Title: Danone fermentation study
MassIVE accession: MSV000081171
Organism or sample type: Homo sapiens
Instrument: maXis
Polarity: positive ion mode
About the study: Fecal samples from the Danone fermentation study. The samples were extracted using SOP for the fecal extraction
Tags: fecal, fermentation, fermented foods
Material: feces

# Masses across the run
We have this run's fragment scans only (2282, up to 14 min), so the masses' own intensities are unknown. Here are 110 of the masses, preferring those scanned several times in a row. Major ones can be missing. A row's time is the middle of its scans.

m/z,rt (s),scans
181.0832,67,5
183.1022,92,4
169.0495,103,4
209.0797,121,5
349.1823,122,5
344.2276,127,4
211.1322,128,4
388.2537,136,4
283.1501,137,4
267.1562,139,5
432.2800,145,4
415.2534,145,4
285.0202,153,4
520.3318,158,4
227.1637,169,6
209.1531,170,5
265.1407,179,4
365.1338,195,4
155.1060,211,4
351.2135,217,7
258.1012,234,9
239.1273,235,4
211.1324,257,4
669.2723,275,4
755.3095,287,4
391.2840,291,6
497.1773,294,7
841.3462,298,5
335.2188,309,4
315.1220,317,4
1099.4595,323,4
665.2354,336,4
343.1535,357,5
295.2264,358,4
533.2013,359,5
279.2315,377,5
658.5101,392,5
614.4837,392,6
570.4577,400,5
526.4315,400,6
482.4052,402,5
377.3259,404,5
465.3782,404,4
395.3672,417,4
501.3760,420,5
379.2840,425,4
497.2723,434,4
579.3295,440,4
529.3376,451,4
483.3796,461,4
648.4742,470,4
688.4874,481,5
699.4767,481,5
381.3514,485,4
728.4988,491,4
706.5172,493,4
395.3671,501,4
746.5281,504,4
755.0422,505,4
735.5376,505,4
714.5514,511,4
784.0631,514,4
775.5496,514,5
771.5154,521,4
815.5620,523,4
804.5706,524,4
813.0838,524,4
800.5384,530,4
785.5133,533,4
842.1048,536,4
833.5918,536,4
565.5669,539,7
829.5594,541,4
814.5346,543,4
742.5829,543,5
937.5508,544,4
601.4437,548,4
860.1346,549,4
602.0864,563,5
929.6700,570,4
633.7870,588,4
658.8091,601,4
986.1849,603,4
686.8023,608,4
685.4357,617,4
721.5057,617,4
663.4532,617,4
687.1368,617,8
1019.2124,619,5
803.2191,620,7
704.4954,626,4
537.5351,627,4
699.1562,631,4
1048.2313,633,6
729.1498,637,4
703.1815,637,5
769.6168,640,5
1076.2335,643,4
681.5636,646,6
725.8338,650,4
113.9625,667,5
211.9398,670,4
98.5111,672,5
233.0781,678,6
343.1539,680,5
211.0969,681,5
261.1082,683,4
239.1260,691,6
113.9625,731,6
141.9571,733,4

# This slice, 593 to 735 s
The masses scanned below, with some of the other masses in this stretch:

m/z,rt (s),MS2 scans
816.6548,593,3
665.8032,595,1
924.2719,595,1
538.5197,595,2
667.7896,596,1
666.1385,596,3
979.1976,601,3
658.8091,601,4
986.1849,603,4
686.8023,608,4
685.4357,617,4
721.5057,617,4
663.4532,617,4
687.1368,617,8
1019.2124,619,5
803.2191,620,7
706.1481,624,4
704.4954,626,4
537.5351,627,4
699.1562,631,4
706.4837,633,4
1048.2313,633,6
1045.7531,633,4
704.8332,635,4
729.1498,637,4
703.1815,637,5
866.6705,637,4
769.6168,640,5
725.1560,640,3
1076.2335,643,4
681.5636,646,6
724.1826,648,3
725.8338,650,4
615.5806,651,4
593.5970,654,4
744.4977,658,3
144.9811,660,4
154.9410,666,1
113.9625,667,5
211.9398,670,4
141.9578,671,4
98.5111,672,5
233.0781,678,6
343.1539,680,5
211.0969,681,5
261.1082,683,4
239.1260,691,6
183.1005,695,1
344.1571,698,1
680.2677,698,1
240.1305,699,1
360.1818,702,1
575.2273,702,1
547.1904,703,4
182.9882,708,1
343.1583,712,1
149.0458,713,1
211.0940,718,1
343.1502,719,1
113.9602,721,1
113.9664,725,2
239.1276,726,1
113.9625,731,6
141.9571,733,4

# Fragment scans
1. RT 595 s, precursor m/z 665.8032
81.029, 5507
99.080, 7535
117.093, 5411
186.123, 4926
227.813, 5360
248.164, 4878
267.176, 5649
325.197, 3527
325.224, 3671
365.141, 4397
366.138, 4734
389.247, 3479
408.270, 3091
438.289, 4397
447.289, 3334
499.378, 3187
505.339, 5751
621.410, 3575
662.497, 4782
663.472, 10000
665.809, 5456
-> Reads as inorganic or metal-containing ion. A better scan would help confirm this. (p = 0.76)

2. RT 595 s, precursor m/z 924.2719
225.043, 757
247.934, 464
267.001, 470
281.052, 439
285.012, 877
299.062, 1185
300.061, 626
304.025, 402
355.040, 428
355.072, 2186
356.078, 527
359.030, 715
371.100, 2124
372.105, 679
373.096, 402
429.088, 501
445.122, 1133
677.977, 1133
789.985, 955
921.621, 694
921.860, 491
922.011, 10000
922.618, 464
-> Reads as siloxane background ion. A better scan would help confirm this. (p = 0.93)

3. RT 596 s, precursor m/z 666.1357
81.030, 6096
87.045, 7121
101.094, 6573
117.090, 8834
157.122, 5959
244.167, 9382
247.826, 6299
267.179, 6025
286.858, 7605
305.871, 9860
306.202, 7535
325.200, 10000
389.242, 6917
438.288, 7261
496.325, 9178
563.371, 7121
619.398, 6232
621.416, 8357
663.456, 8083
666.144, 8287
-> Reads as inorganic or metal-containing ion. A better scan would help confirm this. (p = 0.70)

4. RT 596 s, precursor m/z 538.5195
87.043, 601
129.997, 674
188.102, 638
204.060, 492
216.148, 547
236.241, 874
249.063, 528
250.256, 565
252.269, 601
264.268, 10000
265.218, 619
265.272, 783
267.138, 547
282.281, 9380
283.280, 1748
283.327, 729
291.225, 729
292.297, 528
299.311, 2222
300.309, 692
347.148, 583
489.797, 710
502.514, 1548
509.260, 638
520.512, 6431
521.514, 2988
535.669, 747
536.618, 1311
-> Likely the lipid Cer 34:1;O2 (C34H67NO3, [M+H]+).

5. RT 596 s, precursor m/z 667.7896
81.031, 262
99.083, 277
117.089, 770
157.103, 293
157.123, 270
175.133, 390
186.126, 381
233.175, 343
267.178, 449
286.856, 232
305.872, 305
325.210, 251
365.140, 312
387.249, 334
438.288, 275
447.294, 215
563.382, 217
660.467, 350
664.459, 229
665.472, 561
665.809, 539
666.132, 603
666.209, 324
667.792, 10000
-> Reads as inorganic or metal-containing ion. A better scan would help confirm this. (p = 0.78)

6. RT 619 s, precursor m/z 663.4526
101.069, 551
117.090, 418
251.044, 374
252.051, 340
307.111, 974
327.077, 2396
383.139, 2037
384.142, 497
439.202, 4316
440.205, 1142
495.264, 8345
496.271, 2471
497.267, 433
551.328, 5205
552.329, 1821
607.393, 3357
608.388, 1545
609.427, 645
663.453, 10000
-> Putatively Tris(2,4-di-tert-butylphenyl)phosphate (C42H63O4P, [M+H]+): CC(C)(C)c1ccc(OP(=O)(Oc2ccc(C(C)(C)C)cc2C(C)(C)C)Oc2ccc(C(C)(C)C)cc2C(C)(C)C)c(C(C)(C)C)c1. Class: Organic phosphoric acids and derivatives.
Annotated peaks:
  663.453: C42H64O4P+ (precursor)
  551.328: C34H48O4P+
  496.271: C30H41O4P+•
  495.264: C30H40O4P+
  439.202: C26H32O4P+
  383.139: C22H24O4P+
  327.077: C18H16O4P+

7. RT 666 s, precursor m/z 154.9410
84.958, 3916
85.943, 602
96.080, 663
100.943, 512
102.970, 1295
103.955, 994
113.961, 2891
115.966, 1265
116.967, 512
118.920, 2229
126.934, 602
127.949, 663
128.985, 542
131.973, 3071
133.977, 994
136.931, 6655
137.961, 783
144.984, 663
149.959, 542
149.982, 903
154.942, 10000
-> Reads as inorganic or metal-containing ion. (p = 0.65)

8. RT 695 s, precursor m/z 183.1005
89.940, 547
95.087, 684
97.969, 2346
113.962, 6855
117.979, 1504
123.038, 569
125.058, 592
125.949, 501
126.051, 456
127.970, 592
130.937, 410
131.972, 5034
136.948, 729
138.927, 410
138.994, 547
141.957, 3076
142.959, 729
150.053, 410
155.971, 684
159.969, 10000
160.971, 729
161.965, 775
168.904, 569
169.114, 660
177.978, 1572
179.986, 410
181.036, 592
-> Reads as inorganic or metal-containing ion. (p = 0.80)

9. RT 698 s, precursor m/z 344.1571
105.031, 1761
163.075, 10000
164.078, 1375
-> [M+H]+ of C20H22O5; best candidate, uncertain: Di(propylene glycol) dibenzoate, CC(COCC(C)OC(=O)c1ccccc1)OC(=O)c1ccccc1. (p = 0.56) Class: Benzene and substituted derivatives. The selected precursor is its M+1 isotope peak.

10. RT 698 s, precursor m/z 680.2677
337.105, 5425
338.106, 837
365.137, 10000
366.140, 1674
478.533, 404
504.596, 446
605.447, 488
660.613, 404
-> Ranked ion formulas (unconfirmed): C34H43NNaO12+ 0.10. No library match.

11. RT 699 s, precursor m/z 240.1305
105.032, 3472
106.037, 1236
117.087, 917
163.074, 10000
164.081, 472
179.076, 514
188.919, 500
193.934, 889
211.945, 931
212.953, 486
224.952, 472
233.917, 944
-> C13H19O4+; most likely C13H18O4 as [M+H]+. No structure assigned. (p = 0.89) Class: Benzene and substituted derivatives. The selected precursor is its M+1 isotope peak.

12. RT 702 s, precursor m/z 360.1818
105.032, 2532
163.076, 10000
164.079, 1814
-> Tentative composition C20H26NO5+. A better scan would help confirm this. (p = 0.83).
Annotated peaks:
  163.076: C10H11O2+

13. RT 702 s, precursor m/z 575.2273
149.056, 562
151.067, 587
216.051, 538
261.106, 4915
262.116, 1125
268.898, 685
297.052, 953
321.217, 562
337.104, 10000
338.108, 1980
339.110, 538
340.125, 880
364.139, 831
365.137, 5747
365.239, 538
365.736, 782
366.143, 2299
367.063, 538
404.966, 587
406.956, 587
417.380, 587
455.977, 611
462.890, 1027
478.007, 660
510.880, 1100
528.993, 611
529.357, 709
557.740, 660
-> Tentative composition C31H36NaO9+. A better scan would help confirm this. (p = 0.58).
Annotated peaks:
  365.137: C22H21O5+
  337.104: C18H18NaO5+
  321.217: C21H30NaO+
  262.116: C13H19NaO4+•
  149.056: C7H10NaO2+

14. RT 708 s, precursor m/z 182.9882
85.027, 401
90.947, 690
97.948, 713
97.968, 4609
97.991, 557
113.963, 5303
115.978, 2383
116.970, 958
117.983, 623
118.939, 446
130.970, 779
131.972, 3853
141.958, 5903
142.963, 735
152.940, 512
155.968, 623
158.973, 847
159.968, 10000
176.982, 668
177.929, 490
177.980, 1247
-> Reads as inorganic or metal-containing ion. (p = 0.80)

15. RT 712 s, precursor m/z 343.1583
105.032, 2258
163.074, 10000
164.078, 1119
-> Ranked ion formulas (unconfirmed): C13H27O10+ 0.27. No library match.

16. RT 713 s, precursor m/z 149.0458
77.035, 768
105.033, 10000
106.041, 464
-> C6H5N4O+; most likely C6H4N4O as [M+H]+. No structure assigned. A better scan would help confirm this. (p = 0.74).
Annotated peaks:
  105.033: C5H3N3+•

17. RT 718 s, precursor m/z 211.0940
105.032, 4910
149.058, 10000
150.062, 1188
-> Tentative composition C9H16NaO4+. A better scan would help confirm this.

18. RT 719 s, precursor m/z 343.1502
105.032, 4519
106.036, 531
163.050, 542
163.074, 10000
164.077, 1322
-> Formula: undetermined. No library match.

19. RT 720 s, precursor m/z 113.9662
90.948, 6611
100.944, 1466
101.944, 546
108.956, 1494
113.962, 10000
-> Reads as inorganic or metal-containing ion. A better scan would help confirm this. (p = 0.77)

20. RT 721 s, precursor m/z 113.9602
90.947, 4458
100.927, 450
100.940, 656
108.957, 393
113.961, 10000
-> Reads as inorganic or metal-containing ion. A better scan would help confirm this. (p = 0.66)

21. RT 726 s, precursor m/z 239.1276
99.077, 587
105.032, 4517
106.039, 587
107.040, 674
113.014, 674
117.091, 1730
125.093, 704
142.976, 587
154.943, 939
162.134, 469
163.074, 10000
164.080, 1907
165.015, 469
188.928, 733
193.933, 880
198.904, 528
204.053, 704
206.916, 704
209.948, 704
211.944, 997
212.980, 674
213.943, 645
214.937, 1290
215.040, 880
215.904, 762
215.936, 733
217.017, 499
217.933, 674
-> C13H19O4+; most likely C13H18O4 as [M+H]+. No structure assigned. (p = 0.87). Class: Benzene and substituted derivatives.
Structure candidates for C13H18O4 [M+H]+, most likely first:
  1-(2-hydroxypropoxy)propan-2-yl benzoate, CC(O)COCC(C)OC(=O)c1ccccc1, p=38%
  1-(1-hydroxypropan-2-yloxy)propan-2-yl benzoate, CC(CO)OCC(C)OC(=O)c1ccccc1, p=10%
  none of these, p=52%
Annotated peaks:
  163.074: C10H11O2+
  117.091: C6H13O2+
  105.032: C7H5O+

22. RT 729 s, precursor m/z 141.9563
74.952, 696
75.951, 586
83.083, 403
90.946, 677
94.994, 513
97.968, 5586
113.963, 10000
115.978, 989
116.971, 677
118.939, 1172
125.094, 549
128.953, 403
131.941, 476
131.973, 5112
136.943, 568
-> Reads as inorganic or metal-containing ion. (p = 0.80)

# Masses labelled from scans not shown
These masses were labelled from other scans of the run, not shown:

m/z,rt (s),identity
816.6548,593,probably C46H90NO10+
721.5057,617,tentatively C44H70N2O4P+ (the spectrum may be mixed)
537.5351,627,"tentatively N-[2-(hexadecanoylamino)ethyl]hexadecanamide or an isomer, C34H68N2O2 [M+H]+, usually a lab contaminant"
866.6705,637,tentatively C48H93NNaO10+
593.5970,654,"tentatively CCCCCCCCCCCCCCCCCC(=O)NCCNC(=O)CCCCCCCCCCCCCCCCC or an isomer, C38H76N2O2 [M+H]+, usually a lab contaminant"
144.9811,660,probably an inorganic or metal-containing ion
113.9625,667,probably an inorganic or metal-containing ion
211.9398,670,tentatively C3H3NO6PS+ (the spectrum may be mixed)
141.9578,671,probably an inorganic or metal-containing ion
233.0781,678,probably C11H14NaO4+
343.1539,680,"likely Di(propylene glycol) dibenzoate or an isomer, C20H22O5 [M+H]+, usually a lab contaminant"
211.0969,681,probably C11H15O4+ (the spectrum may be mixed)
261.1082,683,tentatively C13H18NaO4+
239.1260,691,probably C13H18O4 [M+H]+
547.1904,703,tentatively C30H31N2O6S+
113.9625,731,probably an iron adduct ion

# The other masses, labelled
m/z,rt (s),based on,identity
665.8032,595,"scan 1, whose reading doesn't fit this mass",unassigned
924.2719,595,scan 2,probably a siloxane background ion
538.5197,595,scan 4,"likely Cer 34:1;O2, C34H67NO3 [M+H]+"
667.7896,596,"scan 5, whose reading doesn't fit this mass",unassigned
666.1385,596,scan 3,probably an inorganic or metal-containing ion
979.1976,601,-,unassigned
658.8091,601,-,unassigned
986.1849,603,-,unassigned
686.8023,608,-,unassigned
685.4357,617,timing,"probably [M+Na]+ of the molecule that gives 663.4532 (putatively Tris(2,4-di-tert-butylphenyl)phosphate), usually a lab contaminant"
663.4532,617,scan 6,"putatively Tris(2,4-di-tert-butylphenyl)phosphate, C42H63O4P [M+H]+, usually a lab contaminant"
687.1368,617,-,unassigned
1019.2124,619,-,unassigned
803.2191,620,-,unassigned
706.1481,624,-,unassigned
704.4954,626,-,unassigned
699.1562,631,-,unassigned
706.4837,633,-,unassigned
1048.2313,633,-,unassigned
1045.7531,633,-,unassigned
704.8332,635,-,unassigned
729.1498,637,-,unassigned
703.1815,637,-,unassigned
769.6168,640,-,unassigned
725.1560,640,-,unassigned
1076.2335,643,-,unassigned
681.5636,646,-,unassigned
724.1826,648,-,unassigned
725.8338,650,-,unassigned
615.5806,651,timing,"probably [M+Na]+ of the molecule that gives 593.5970 (C38H76N2O2), usually a lab contaminant"
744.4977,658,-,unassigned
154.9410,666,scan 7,probably an inorganic or metal-containing ion
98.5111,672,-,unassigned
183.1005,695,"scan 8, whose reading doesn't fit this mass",unassigned
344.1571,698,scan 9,perhaps an isotope peak of C20H23O5+
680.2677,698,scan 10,unassigned
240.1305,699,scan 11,perhaps an isotope peak of C13H19O4+
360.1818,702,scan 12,tentatively C20H26NO5+
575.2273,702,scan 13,tentatively C31H36NaO9+
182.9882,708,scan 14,probably an inorganic or metal-containing ion
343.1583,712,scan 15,unassigned
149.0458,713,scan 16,probably C6H4N4O [M+H]+
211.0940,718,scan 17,tentatively C9H16NaO4+
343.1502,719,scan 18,unassigned
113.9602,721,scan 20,probably an inorganic or metal-containing ion
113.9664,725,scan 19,probably an inorganic or metal-containing ion
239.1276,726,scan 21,probably C13H18O4 [M+H]+
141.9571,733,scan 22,probably an inorganic or metal-containing ion

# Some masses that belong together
- At 617 s, 2 masses probably come from one molecule, putatively Tris(2,4-di-tert-butylphenyl)phosphate (C42H63O4P), usually a lab contaminant: 663.4532 [M+H]+ and 685.4357 [M+Na]+.
- At 654 s, 2 masses probably come from one molecule, tentatively CCCCCCCCCCCCCCCCCC(=O)NCCNC(=O)CCCCCCCCCCCCCCCCC or an isomer (C38H76N2O2), usually a lab contaminant: 593.5970 [M+H]+ and 615.5806 [M+Na]+.